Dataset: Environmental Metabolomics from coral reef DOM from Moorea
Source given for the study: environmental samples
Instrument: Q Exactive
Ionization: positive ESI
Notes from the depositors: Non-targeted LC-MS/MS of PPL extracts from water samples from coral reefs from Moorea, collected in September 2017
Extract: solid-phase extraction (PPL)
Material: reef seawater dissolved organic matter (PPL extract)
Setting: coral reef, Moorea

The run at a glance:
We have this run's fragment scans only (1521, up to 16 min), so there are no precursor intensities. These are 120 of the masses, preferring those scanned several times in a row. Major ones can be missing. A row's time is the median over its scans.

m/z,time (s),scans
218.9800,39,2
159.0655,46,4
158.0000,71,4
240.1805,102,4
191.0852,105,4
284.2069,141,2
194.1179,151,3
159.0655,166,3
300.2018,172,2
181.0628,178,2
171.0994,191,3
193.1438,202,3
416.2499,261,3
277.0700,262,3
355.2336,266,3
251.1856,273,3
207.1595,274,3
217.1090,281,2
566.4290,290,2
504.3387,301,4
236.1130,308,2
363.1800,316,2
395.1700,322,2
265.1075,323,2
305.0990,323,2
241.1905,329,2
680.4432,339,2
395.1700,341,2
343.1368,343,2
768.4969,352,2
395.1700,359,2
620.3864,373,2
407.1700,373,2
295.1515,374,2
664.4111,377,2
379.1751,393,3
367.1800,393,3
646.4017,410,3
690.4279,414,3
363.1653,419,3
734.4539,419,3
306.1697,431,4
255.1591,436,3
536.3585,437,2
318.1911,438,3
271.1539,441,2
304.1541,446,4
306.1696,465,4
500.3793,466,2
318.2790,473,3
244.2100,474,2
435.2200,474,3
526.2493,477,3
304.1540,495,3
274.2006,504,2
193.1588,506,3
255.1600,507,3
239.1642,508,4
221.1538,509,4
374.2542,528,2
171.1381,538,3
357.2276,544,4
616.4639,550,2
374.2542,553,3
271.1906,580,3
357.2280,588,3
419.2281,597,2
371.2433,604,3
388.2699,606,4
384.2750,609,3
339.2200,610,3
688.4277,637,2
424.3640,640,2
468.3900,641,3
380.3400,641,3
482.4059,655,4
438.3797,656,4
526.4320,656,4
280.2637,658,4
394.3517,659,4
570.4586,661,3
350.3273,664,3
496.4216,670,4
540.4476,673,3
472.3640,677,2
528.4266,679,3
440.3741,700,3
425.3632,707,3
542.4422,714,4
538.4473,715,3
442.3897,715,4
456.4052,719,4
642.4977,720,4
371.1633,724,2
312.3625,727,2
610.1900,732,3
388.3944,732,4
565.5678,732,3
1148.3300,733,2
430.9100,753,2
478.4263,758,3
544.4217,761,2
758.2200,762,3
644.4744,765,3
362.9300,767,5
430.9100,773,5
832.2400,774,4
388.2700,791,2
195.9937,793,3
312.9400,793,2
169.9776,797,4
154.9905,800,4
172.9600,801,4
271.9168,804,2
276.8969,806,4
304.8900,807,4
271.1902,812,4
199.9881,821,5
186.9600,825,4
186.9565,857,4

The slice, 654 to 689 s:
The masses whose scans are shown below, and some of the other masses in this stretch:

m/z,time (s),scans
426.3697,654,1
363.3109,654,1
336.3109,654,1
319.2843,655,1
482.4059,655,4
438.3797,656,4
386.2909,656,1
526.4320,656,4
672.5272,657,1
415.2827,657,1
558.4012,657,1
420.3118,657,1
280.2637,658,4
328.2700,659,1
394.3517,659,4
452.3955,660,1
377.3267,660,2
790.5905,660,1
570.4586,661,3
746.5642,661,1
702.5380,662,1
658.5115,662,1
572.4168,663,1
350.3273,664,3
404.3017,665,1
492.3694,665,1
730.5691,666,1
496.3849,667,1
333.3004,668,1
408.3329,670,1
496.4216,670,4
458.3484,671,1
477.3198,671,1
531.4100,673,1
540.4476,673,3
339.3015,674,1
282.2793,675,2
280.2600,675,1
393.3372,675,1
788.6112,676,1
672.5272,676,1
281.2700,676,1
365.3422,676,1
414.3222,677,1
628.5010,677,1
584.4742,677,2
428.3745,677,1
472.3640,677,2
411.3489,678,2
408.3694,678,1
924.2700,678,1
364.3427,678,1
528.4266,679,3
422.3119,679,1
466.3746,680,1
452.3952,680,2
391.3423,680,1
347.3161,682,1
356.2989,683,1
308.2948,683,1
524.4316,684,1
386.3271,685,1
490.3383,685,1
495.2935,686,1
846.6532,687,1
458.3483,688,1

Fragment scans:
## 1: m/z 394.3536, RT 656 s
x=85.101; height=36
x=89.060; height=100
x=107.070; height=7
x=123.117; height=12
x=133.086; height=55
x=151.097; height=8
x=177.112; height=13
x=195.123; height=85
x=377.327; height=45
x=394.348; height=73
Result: Neutral losses: NH3 to 377.327. Fragments with one fitting formula: 133.086 C6H13O3+, 123.117 C9H15+, 107.070 C4H11O3+, 89.060 C4H9O2+, 85.101 C6H13+. Possible markers: 133.086 (polyethylene glycol unit), 89.060 (polyethylene glycol unit).

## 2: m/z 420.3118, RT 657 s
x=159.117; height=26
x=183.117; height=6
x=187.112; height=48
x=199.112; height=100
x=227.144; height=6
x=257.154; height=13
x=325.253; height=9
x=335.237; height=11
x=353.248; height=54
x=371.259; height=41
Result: Ion formula C25H42NO4+; adduct and structure open.
Assigned peaks: 159.117 C12H15+ | 183.117 C14H15+ | 187.112 C13H15O+ | 199.112 C14H15O+ | 227.144 C16H19O+ | 325.253 C23H33O+ | 335.237 C24H31O+ | 353.248 C24H33O2+ | 371.259 C24H35O3+

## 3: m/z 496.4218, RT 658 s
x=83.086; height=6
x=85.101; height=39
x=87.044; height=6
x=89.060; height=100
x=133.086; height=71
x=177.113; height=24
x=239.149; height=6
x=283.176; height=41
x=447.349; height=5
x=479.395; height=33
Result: Likely formula C26H54O7 ([M+NH4]+, ion C26H58NO7+). A better scan would help confirm this.
Assigned peaks: 83.086 C6H11+ | 85.101 C6H13+ | 87.044 C4H7O2+ | 239.149 C10H23O6+ | 283.176 C12H27O7+ | 479.395 C26H55O7+ (loss of NH3)
Ranked candidates for C26H54O7 [M+NH4]+: 3,6,9,12,15,18-Hexaoxadotriacontan-1-ol, CCCCCCCCCCCCCCOCCOCCOCCOCCOCCOCCO 0.28 | CCCCCCCCCCCCC(C)OCCOCCOCCOCCOCCOCCO (in silico) 0.05 | other 0.67

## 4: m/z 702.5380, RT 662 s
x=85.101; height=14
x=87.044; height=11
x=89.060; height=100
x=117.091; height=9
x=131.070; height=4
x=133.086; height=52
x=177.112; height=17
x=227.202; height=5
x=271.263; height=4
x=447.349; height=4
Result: Likely formula C35H72O12 ([M+NH4]+, ion C35H76NO12+). Class: Organooxygen compounds.
Assigned peaks: 85.101 C6H13+ | 87.044 C4H7O2+ | 89.060 C4H9O2+ | 117.091 C6H13O2+ | 131.070 C6H11O3+ | 133.086 C6H13O3+ | 177.112 C8H17O4+ | 227.202 C14H27O2+ | 271.263 C17H35O2+
Ranked candidates for C35H72O12 [M+NH4]+: CCCCCCCCCCCCCOCCOCCOCCOCCOCCOCCOCCOCCOCCOCCOCCO 0.47 | CC(C)CCCCCCCCCCOCCOCCOCCOCCOCCOCCOCCOCCOCCOCCOCCO 0.04 | other 0.49

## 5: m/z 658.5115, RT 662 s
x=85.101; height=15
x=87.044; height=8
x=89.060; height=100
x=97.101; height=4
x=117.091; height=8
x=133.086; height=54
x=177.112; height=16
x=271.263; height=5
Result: [M+NH4]+ of C33H68O11; a weak lead is C13-Alcohol-10-ethoxylate, CCCCCCCCCCCCCOCCOCCOCCOCCOCCOCCOCCOCCOCCOCCO or something close to it. Class: Organooxygen compounds.
Assigned peaks: 85.101 C6H13+ | 87.044 C4H7O2+ | 89.060 C4H9O2+ | 97.101 C7H13+ | 117.091 C6H13O2+ | 133.086 C6H13O3+ | 177.112 C8H17O4+ | 271.263 C17H35O2+
Ranked candidates for C33H68O11 [M+NH4]+: C13-Alcohol-10-ethoxylate, CCCCCCCCCCCCCOCCOCCOCCOCCOCCOCCOCCOCCOCCOCCO 0.41 | CC(C)CCCCCCCCCCOCCOCCOCCOCCOCCOCCOCCOCCOCCOCCO 0.05 | other 0.54

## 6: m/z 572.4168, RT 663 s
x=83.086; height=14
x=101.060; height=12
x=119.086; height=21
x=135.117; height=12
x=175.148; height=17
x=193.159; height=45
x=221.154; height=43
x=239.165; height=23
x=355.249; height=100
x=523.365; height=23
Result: Likely formula C31H54O8 ([M+NH4]+, ion C31H58NO8+).
Assigned peaks: 83.086 C6H11+ | 101.060 C5H9O2+ | 119.086 C9H11+ | 135.117 C10H15+ | 175.148 C13H19+ | 193.159 C13H21O+ | 221.154 C14H21O2+ | 239.165 C14H23O3+ | 355.249 C20H35O5+ | 523.365 C30H51O7+

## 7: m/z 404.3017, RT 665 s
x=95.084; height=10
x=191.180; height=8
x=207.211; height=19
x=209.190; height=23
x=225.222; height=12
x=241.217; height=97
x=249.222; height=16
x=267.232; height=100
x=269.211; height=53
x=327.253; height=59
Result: Likely formula C21H38O6 ([M+NH4]+, ion C21H42NO6+).
Assigned peaks: 191.180 C14H23+ | 207.211 C15H27+ | 209.190 C14H25O+ | 225.222 C15H29O+ | 241.217 C15H29O2+ | 267.232 C17H31O2+ | 269.211 C16H29O3+ | 327.253 C19H35O4+ (loss of C2H7NO2)

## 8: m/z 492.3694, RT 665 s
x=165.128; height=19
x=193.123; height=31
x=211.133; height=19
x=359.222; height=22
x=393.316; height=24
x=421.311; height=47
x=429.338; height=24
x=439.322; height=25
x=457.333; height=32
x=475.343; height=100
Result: Likely formula C29H46O5 ([M+NH4]+, ion C29H50NO5+).
Assigned peaks: 165.128 C11H17O+ | 193.123 C12H17O2+ | 211.133 C12H19O3+ | 393.316 C28H41O+ | 421.311 C29H41O2+ | 429.338 C28H45O3+ (loss of CH5NO2) | 439.322 C29H43O3+ (loss of 2 H2O + NH3) | 457.333 C29H45O4+ (loss of H2O + NH3) | 475.343 C29H47O5+ (loss of NH3)

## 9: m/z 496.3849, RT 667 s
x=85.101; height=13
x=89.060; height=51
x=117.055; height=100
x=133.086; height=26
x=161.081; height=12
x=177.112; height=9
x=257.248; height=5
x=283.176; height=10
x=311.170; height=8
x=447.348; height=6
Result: Likely CCCCCCCCCCCCOCCOCCOCCOCCOCCOCC(=O)OC or a close isomer (C25H50O8, [M+NH4]+).
Assigned peaks: 85.101 C6H13+ | 89.060 C4H9O2+ | 117.055 C5H9O3+ | 133.086 C6H13O3+ | 161.081 C7H13O4+ | 177.112 C8H17O4+ | 257.248 C16H33O2+ | 283.176 C12H27O7+ | 311.170 C13H27O8+

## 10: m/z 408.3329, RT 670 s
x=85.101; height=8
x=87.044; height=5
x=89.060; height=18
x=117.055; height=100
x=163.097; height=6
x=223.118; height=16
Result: Likely methyl 2-[2-[2-(2-dodecoxyethoxy)ethoxy]ethoxy]acetate, CCCCCCCCCCCCOCCOCCOCCOCC(=O)OC or a close isomer (C21H42O6, [M+NH4]+).
Assigned peaks: 85.101 C6H13+ | 87.044 C4H7O2+ | 117.055 C5H9O3+ | 163.097 C7H15O4+ | 223.118 C9H19O6+

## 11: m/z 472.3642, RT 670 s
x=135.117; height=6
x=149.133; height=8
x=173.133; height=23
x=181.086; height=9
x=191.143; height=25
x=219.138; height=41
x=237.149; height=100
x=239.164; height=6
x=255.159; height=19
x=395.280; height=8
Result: Best ion formula, uncertain: C26H50NO6+.
Assigned peaks: 135.117 C10H15+ | 149.133 C11H17+ | 173.133 C13H17+ | 181.086 C10H13O3+ | 191.143 C13H19O+ | 219.138 C14H19O2+ | 237.149 C14H21O3+ | 239.164 C14H23O3+ | 255.159 C14H23O4+ | 395.280 C23H39O5+

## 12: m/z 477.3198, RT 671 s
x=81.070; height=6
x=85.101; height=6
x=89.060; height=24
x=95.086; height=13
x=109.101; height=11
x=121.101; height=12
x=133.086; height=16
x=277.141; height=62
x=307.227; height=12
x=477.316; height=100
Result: Fragments with one fitting formula: 121.101 C9H13+, 109.101 C8H13+, 95.086 C7H11+, 89.060 C4H9O2+, 85.101 C6H13+, 81.070 C6H9+. Possible markers: 89.060 (polyethylene glycol unit).

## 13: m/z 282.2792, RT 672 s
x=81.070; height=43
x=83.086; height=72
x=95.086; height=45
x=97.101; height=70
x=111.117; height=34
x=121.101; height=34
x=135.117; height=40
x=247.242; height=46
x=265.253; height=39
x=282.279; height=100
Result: Tentatively the lipid FA 18:1 amide (C18H35NO, [M+H]+).
Assigned peaks: 81.070 C6H9+ | 83.086 C6H11+ | 95.086 C7H11+ | 97.101 C7H13+ | 111.117 C8H15+ | 121.101 C9H13+ | 135.117 C10H15+ | 247.242 C18H31+ (loss of H2O + NH3) | 265.253 C18H33O+ (loss of NH3) | 282.279 C18H36NO+ (precursor)

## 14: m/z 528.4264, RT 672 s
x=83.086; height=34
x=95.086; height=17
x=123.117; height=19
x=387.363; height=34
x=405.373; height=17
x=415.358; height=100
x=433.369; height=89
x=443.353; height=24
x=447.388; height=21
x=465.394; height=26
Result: Likely formula C30H54O6 ([M+NH4]+, ion C30H58NO6+). Class: Fatty Acyls.
Assigned peaks: 83.086 C6H11+ | 95.086 C7H11+ | 123.117 C9H15+ | 387.363 C27H47O+ | 405.373 C27H49O2+ | 415.358 C28H47O2+ | 433.369 C28H49O3+ | 443.353 C29H47O3+ | 465.394 C29H53O4+ (loss of CH5NO2)

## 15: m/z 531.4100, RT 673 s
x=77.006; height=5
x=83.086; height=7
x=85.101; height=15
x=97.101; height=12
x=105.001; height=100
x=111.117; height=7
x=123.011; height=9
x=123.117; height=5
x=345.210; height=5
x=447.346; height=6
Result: Level 3: C30H58O5S | [M+H]+ | C(CCC)CC(O)CCCCCCOC(=O)CCSCCC(=O)OCCCCCCCCCCCC or isomer The spectrum does not place double bonds or branches. (Carboxylic acids and derivatives).
Assigned peaks: 77.006 C2H5OS+ | 83.086 C6H11+ | 85.101 C6H13+ | 97.101 C7H13+ | 105.001 C3H5O2S+ | 111.117 C8H15+ | 123.011 C3H7O3S+ | 345.210 C18H33O4S+

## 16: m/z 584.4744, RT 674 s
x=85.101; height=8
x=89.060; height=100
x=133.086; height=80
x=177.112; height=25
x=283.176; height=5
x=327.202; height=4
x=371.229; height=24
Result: [M+NH4]+ of C30H62O9; a weak lead is CCCCCCCCCCCCCCOCCOCCOCCOCCOCCOCCOCCOCCO or something close to it. Class: Organooxygen compounds.
Assigned peaks: 85.101 C6H13+ | 89.060 C4H9O2+ | 133.086 C6H13O3+ | 177.112 C8H17O4+ | 283.176 C12H27O7+ | 327.202 C14H31O8+ | 371.229 C16H35O9+

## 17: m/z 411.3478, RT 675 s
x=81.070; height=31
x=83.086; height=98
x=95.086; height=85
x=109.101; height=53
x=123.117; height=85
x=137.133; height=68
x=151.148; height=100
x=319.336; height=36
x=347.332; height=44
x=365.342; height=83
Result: Ion formula C25H47O4+; adduct and structure open.
Assigned peaks: 81.070 C6H9+ | 83.086 C6H11+ | 95.086 C7H11+ | 109.101 C8H13+ | 123.117 C9H15+ | 137.133 C10H17+ | 151.148 C11H19+ | 319.336 C23H43+ (loss of C2H4O4) | 347.332 C24H43O+ (loss of CH2O2 + H2O) | 365.342 C24H45O2+ (loss of CH2O2)

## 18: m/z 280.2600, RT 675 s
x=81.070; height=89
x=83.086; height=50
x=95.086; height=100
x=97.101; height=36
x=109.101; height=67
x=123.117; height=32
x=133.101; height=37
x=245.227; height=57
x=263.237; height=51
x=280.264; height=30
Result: Unassigned.

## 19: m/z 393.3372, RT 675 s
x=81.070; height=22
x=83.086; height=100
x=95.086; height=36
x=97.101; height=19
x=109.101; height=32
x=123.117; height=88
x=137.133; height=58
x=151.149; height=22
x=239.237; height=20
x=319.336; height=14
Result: Ion formula C25H45O3+; adduct and structure open.
Assigned peaks: 81.070 C6H9+ | 83.086 C6H11+ | 95.086 C7H11+ | 97.101 C7H13+ | 109.101 C8H13+ | 123.117 C9H15+ | 137.133 C10H17+ | 151.149 C11H19+ | 239.237 C16H31O+ | 319.336 C23H43+ (loss of C2H2O3)

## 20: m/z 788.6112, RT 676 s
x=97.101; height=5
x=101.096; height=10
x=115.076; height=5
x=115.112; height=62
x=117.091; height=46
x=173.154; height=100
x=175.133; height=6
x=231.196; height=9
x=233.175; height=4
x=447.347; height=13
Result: Likely formula C40H82O13 ([M+NH4]+, ion C40H86NO13+). Class: Organooxygen compounds.
Assigned peaks: 97.101 C7H13+ | 101.096 C6H13O+ | 115.076 C6H11O2+ | 115.112 C7H15O+ | 117.091 C6H13O2+ | 173.154 C10H21O2+ | 175.133 C9H19O3+ | 231.196 C13H27O3+ | 233.175 C12H25O4+
Ranked candidates for C40H82O13 [M+NH4]+: CCCCOCC(C)OCC(C)OCC(C)OCC(C)OCC(C)OCC(C)OCC(C)OCC(C)OCC(C)OCC(C)OCC(C)OCC(C)O 0.49 | CCCCOC(C)COC(C)COC(C)COC(C)COC(C)COC(C)COC(C)COC(C)COC(C)COC(C)COC(C)COC(C)CO 0.15 | other 0.36

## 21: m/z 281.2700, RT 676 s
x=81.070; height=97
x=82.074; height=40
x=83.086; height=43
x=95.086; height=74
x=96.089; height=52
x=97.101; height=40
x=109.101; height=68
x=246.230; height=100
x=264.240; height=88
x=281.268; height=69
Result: Fragments with one fitting formula: 81.070 C6H9+.

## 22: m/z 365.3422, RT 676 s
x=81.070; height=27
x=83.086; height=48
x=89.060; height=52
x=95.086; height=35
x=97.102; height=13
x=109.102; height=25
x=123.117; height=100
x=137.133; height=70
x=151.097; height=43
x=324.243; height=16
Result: Ion formula C24H45O2+; adduct and structure open.
Assigned peaks: 81.070 C6H9+ | 83.086 C6H11+ | 95.086 C7H11+ | 97.102 C7H13+ | 109.102 C8H13+ | 123.117 C9H15+ | 137.133 C10H17+

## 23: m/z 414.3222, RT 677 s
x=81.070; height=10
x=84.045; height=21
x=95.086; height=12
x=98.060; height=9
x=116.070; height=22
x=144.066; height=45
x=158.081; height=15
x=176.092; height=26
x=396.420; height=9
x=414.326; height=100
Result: Candidate ion formulas, none certain: C23H44NO5+, score 0.74. Top candidate: [M+H]+ of C23H43NO5. Under C23H44NO5+: peaks explained: 176.092 C7H14NO4+, 158.081 C7H12NO3+, 144.066 C6H10NO3+, 116.070 C5H10NO2+, 98.060 C5H8NO+, 95.086 C7H11+, 84.045 C4H6NO+, 81.070 C6H9+. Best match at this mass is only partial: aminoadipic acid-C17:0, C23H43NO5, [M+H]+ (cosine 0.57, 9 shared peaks).

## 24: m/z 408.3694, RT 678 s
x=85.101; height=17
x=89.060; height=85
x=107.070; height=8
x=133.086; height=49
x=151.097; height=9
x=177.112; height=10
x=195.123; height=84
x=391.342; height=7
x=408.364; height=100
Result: Fragments with one fitting formula: 133.086 C6H13O3+, 107.070 C4H11O3+, 89.060 C4H9O2+, 85.101 C6H13+. Possible markers: 133.086 (polyethylene glycol unit), 89.060 (polyethylene glycol unit).

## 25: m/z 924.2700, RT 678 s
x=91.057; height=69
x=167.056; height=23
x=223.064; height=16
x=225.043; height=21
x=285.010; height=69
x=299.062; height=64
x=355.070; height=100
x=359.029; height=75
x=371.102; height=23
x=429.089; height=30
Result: Reads as siloxane background ion.

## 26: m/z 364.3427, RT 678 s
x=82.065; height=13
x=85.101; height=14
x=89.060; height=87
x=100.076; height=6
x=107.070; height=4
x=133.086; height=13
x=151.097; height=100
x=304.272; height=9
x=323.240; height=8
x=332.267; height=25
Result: [M+NH4]+ of C20H42O4; a weak lead is 2-[2-(2-tetradecoxyethoxy)ethoxy]ethanol, CCCCCCCCCCCCCCOCCOCCOCCO or something close to it. Class: Organooxygen compounds.
Assigned peaks: 85.101 C6H13+ | 107.070 C4H11O3+ | 151.097 C6H15O4+

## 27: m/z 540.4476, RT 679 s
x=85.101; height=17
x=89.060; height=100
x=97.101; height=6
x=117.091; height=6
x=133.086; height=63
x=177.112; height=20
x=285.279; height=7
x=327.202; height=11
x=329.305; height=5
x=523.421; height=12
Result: [M+NH4]+ of C28H58O8; a weak lead is CCCCCCCCCCCCCCOCCOCCOCCOCCOCCOCCOCCO or something close to it.
Assigned peaks: 85.101 C6H13+ | 97.101 C7H13+ | 117.091 C6H13O2+ | 285.279 C18H37O2+ | 327.202 C14H31O8+ | 523.421 C28H59O8+ (loss of NH3)

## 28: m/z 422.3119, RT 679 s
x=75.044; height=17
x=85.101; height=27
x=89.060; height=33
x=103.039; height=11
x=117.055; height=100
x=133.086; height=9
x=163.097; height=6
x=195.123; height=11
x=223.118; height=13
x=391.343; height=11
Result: [M+NH4]+ of C21H40O7; a weak lead is CCCCCCCCCCCC(=O)OCCOCCOCCOCC(=O)OC or something close to it.
Assigned peaks: 75.044 C3H7O2+ | 85.101 C6H13+ | 89.060 C4H9O2+ | 103.039 C4H7O3+ | 117.055 C5H9O3+ | 133.086 C6H13O3+ | 163.097 C7H15O4+ | 195.123 C8H19O5+ | 223.118 C9H19O6+
Ranked candidates for C21H40O7 [M+NH4]+: CCCCCCCCCCCC(=O)OCCOCCOCCOCC(=O)OC 0.14 | other 0.86

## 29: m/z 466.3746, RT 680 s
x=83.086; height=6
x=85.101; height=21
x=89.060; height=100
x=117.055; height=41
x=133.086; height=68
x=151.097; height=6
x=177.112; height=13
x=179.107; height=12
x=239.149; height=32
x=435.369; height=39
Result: Likely formula C24H48O7 ([M+NH4]+, ion C24H52NO7+). Class: Carboxylic acids and derivatives.
Assigned peaks: 83.086 C6H11+ | 85.101 C6H13+ | 117.055 C5H9O3+ | 151.097 C6H15O4+ | 179.107 C11H15O2+ | 239.149 C10H23O6+
Ranked candidates for C24H48O7 [M+NH4]+: CCCCCCCCCCCCCOCCOCCOCCOCCOCC(=O)OC 0.13 | other 0.87

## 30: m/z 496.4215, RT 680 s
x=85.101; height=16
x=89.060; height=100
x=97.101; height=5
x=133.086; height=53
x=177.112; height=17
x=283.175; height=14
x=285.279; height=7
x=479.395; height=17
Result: [M+NH4]+ of C26H54O7; a weak lead is 3,6,9,12,15,18-Hexaoxadotriacontan-1-ol, CCCCCCCCCCCCCCOCCOCCOCCOCCOCCOCCO or something close to it. Class: Organooxygen compounds.
Assigned peaks: 85.101 C6H13+ | 97.101 C7H13+ | 283.175 C12H27O7+ | 479.395 C26H55O7+ (loss of NH3)

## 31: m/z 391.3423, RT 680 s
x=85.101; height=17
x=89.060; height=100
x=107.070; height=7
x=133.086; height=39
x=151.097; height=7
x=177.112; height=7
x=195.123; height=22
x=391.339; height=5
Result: Likely 2-[2-[2-(2-tetradecoxyethoxy)ethoxy]ethoxy]ethanol, CCCCCCCCCCCCCCOCCOCCOCCOCCO or a close isomer (C22H46O5, [M+H]+). Class: Organooxygen compounds.
Assigned peaks: 85.101 C6H13+ | 107.070 C4H11O3+ | 151.097 C6H15O4+ | 195.123 C8H19O5+ | 391.339 C22H47O5+ (precursor)

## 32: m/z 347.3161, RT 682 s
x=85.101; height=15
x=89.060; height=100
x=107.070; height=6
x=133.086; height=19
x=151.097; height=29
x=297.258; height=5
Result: Elutes with scan 26, and the two masses fit one molecule, C20H42O4, as [M+NH4]+ there and [M+H]+ here. Likely 2-[2-(2-tetradecoxyethoxy)ethoxy]ethanol, CCCCCCCCCCCCCCOCCOCCOCCO or a close isomer (C20H42O4, [M+H]+). Class: Organooxygen compounds.
Assigned peaks: 85.101 C6H13+ | 107.070 C4H11O3+ | 151.097 C6H15O4+

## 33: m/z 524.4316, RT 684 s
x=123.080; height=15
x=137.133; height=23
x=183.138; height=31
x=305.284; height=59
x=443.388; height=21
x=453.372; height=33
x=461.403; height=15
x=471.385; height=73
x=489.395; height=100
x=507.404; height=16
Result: Likely formula C31H54O5 ([M+NH4]+, ion C31H58NO5+).
Assigned peaks: 123.080 C8H11O+ | 137.133 C10H17+ | 183.138 C11H19O2+ | 305.284 C21H37O+ | 443.388 C30H51O2+ | 453.372 C31H49O2+ | 471.385 C31H51O3+ (loss of 2 H2O + NH3) | 489.395 C31H53O4+ (loss of H2O + NH3) | 507.404 C31H55O5+ (loss of NH3)

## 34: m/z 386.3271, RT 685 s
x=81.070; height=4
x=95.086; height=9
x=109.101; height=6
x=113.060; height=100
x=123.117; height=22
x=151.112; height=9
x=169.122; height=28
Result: Best ion formula, uncertain: C22H44NO4+.
Assigned peaks: 81.070 C6H9+ | 95.086 C7H11+ | 109.101 C8H13+ | 113.060 C6H9O2+ | 123.117 C9H15+ | 151.112 C10H15O+ | 169.122 C10H17O2+

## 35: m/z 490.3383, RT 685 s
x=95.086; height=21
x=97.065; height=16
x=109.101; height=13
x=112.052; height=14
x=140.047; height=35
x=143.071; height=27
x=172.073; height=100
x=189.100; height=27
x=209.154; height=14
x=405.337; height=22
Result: Fragments with one fitting formula: 143.071 C7H11O3+, 109.101 C8H13+, 95.086 C7H11+.

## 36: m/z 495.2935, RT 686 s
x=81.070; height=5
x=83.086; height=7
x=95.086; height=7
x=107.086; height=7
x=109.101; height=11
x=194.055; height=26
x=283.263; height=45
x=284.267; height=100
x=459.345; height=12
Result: Fragments with one fitting formula: 109.101 C8H13+, 107.086 C8H11+, 95.086 C7H11+, 83.086 C6H11+, 81.070 C6H9+.

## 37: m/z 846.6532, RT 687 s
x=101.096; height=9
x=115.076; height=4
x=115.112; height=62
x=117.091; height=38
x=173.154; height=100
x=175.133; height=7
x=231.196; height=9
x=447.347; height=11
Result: Likely formula C43H88O14 ([M+NH4]+, ion C43H92NO14+). Class: Organooxygen compounds.
Assigned peaks: 101.096 C6H13O+ | 115.076 C6H11O2+ | 115.112 C7H15O+ | 117.091 C6H13O2+ | 173.154 C10H21O2+ | 175.133 C9H19O3+ | 231.196 C13H27O3+ | 447.347 C28H47O4+
Ranked candidates for C43H88O14 [M+NH4]+: CCCCOCC(C)OCC(C)OCC(C)OCC(C)OCC(C)OCC(C)OCC(C)OCC(C)OCC(C)OCC(C)OCC(C)OCC(C)OCC(C)O (in silico) 0.17 | CCCCOC(C)COC(C)COC(C)COC(C)COC(C)COC(C)COC(C)COC(C)COC(C)COC(C)COC(C)COC(C)COC(C)CO 0.09 | other 0.74

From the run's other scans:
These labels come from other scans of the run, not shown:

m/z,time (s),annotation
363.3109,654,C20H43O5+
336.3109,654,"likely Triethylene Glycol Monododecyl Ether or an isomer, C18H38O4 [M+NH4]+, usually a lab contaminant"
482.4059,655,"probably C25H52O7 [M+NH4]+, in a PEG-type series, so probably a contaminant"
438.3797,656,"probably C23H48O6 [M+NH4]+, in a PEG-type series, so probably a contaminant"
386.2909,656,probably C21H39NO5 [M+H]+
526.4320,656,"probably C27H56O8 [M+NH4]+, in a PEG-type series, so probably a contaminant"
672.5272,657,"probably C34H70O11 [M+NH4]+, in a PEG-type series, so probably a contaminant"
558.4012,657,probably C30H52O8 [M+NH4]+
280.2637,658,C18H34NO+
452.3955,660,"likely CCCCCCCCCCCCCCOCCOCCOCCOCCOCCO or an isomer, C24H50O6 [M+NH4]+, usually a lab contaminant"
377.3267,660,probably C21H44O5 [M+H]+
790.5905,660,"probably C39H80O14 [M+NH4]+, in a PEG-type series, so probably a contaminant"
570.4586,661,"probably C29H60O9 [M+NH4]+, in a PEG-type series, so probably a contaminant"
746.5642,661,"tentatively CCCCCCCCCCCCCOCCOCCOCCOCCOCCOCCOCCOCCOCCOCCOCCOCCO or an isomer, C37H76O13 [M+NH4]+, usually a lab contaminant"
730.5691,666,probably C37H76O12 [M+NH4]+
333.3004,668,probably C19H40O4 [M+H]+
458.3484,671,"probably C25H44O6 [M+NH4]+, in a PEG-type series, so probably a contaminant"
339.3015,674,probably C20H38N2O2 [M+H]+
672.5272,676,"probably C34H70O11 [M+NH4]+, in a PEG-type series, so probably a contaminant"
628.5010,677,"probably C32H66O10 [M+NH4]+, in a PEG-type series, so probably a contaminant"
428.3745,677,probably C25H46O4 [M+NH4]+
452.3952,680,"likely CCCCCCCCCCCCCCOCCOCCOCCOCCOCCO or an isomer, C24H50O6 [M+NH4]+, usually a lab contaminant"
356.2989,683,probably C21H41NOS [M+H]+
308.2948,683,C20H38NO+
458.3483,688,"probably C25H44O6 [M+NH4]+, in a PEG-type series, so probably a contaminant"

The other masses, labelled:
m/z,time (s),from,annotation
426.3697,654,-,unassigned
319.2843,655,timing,"probably [M+H]+ of the molecule that gives 336.3109 (likely Triethylene Glycol Monododecyl Ether or an isomer), usually a lab contaminant"
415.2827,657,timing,probably [M+K]+ of the molecule that gives 377.3267 (C21H44O5)
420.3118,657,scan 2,C25H42NO4+
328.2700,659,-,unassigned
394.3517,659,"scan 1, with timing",probably [M+NH4]+ of the molecule that gives 377.3267 (C21H44O5)
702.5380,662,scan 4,"probably C35H72O12 [M+NH4]+, in a PEG-type series, so probably a contaminant"
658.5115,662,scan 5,"tentatively C13-Alcohol-10-ethoxylate or an isomer, C33H68O11 [M+NH4]+, usually a lab contaminant"
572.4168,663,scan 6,probably C31H54O8 [M+NH4]+
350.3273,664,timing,probably [M+NH4]+ of the molecule that gives 333.3004 (C19H40O4)
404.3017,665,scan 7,probably C21H38O6 [M+NH4]+
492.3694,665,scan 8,probably C29H46O5 [M+NH4]+
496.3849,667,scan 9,"likely CCCCCCCCCCCCOCCOCCOCCOCCOCCOCC(=O)OC or an isomer, C25H50O8 [M+NH4]+, usually a lab contaminant"
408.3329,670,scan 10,"likely methyl 2-[2-[2-(2-dodecoxyethoxy)ethoxy]ethoxy]acetate or an isomer, C21H42O6 [M+NH4]+, usually a lab contaminant"
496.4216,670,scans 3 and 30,"tentatively 3,6,9,12,15,18-Hexaoxadotriacontan-1-ol or an isomer, C26H54O7 [M+NH4]+, usually a lab contaminant"
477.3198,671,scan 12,unassigned
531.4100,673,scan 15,"tentatively CCCCCCCCCCCCOC(=O)CCSCCC(=O)OCCCCCCC(O)CCCCC or an isomer, C30H58O5S [M+H]+, usually a lab contaminant"
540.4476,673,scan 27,"tentatively CCCCCCCCCCCCCCOCCOCCOCCOCCOCCOCCOCCO or an isomer, C28H58O8 [M+NH4]+, usually a lab contaminant"
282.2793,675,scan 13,"tentatively FA 18:1 amide, C18H35NO [M+H]+, usually a lab contaminant"
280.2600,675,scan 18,unassigned
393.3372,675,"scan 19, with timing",probably [M+H-H2O]+ of the molecule that gives 428.3745 (C25H46O4)
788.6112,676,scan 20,probably C40H82O13 [M+NH4]+
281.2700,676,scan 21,unassigned
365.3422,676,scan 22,C24H45O2+
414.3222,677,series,"likely a PEG-type polymer or detergent, in a series 44.026 Da apart in neutral mass"
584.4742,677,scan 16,"tentatively CCCCCCCCCCCCCCOCCOCCOCCOCCOCCOCCOCCOCCO or an isomer, C30H62O9 [M+NH4]+, usually a lab contaminant"
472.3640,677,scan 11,tentatively C26H50NO6+
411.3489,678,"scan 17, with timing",probably [M+H]+ of the molecule that gives 428.3745 (C25H46O4)
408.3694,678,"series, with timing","probably [M+NH4]+ of the molecule that gives 391.3423 (C22H46O5), usually a lab contaminant"
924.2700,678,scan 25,probably a siloxane background ion
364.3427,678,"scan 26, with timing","probably [M+NH4]+ of the molecule that gives 347.3161 (likely 2-[2-(2-tetradecoxyethoxy)ethoxy]ethanol or an isomer), usually a lab contaminant"
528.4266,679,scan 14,probably C30H54O6 [M+NH4]+
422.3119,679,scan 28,"tentatively CCCCCCCCCCCC(=O)OCCOCCOCCOCC(=O)OC or an isomer, C21H40O7 [M+NH4]+, usually a lab contaminant"
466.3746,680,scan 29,probably C24H48O7 [M+NH4]+
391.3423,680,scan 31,"likely 2-[2-[2-(2-tetradecoxyethoxy)ethoxy]ethoxy]ethanol or an isomer, C22H46O5 [M+H]+, usually a lab contaminant"
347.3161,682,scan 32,"likely 2-[2-(2-tetradecoxyethoxy)ethoxy]ethanol or an isomer, C20H42O4 [M+H]+, usually a lab contaminant"
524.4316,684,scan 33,probably C31H54O5 [M+NH4]+
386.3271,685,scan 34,tentatively C22H44NO4+
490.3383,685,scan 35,unassigned
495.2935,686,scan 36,unassigned
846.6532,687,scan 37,probably C43H88O14 [M+NH4]+

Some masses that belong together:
- At 654 s, 2 masses probably come from one molecule, likely Triethylene Glycol Monododecyl Ether or an isomer (C18H38O4), usually a lab contaminant: 336.3109 [M+NH4]+ and 319.2843 [M+H]+.
- At 660 s, 3 masses probably come from one molecule, C21H44O5: 377.3267 [M+H]+, 394.3517 [M+NH4]+ and 415.2827 [M+K]+.
- At 668 s, 2 masses probably come from one molecule, C19H40O4: 333.3004 [M+H]+ and 350.3273 [M+NH4]+.
- At 677 s, 3 masses probably come from one molecule, C25H46O4: 428.3745 [M+NH4]+, 411.3489 [M+H]+ and 393.3372 [M+H-H2O]+.
- At 680 s, 2 masses probably come from one molecule, likely 2-[2-[2-(2-tetradecoxyethoxy)ethoxy]ethoxy]ethanol or an isomer (C22H46O5), usually a lab contaminant: 391.3423 [M+H]+ and 408.3694 [M+NH4]+.
- At 682 s, 2 masses probably come from one molecule, likely 2-[2-(2-tetradecoxyethoxy)ethoxy]ethanol or an isomer (C20H42O4), usually a lab contaminant: 347.3161 [M+H]+ and 364.3427 [M+NH4]+.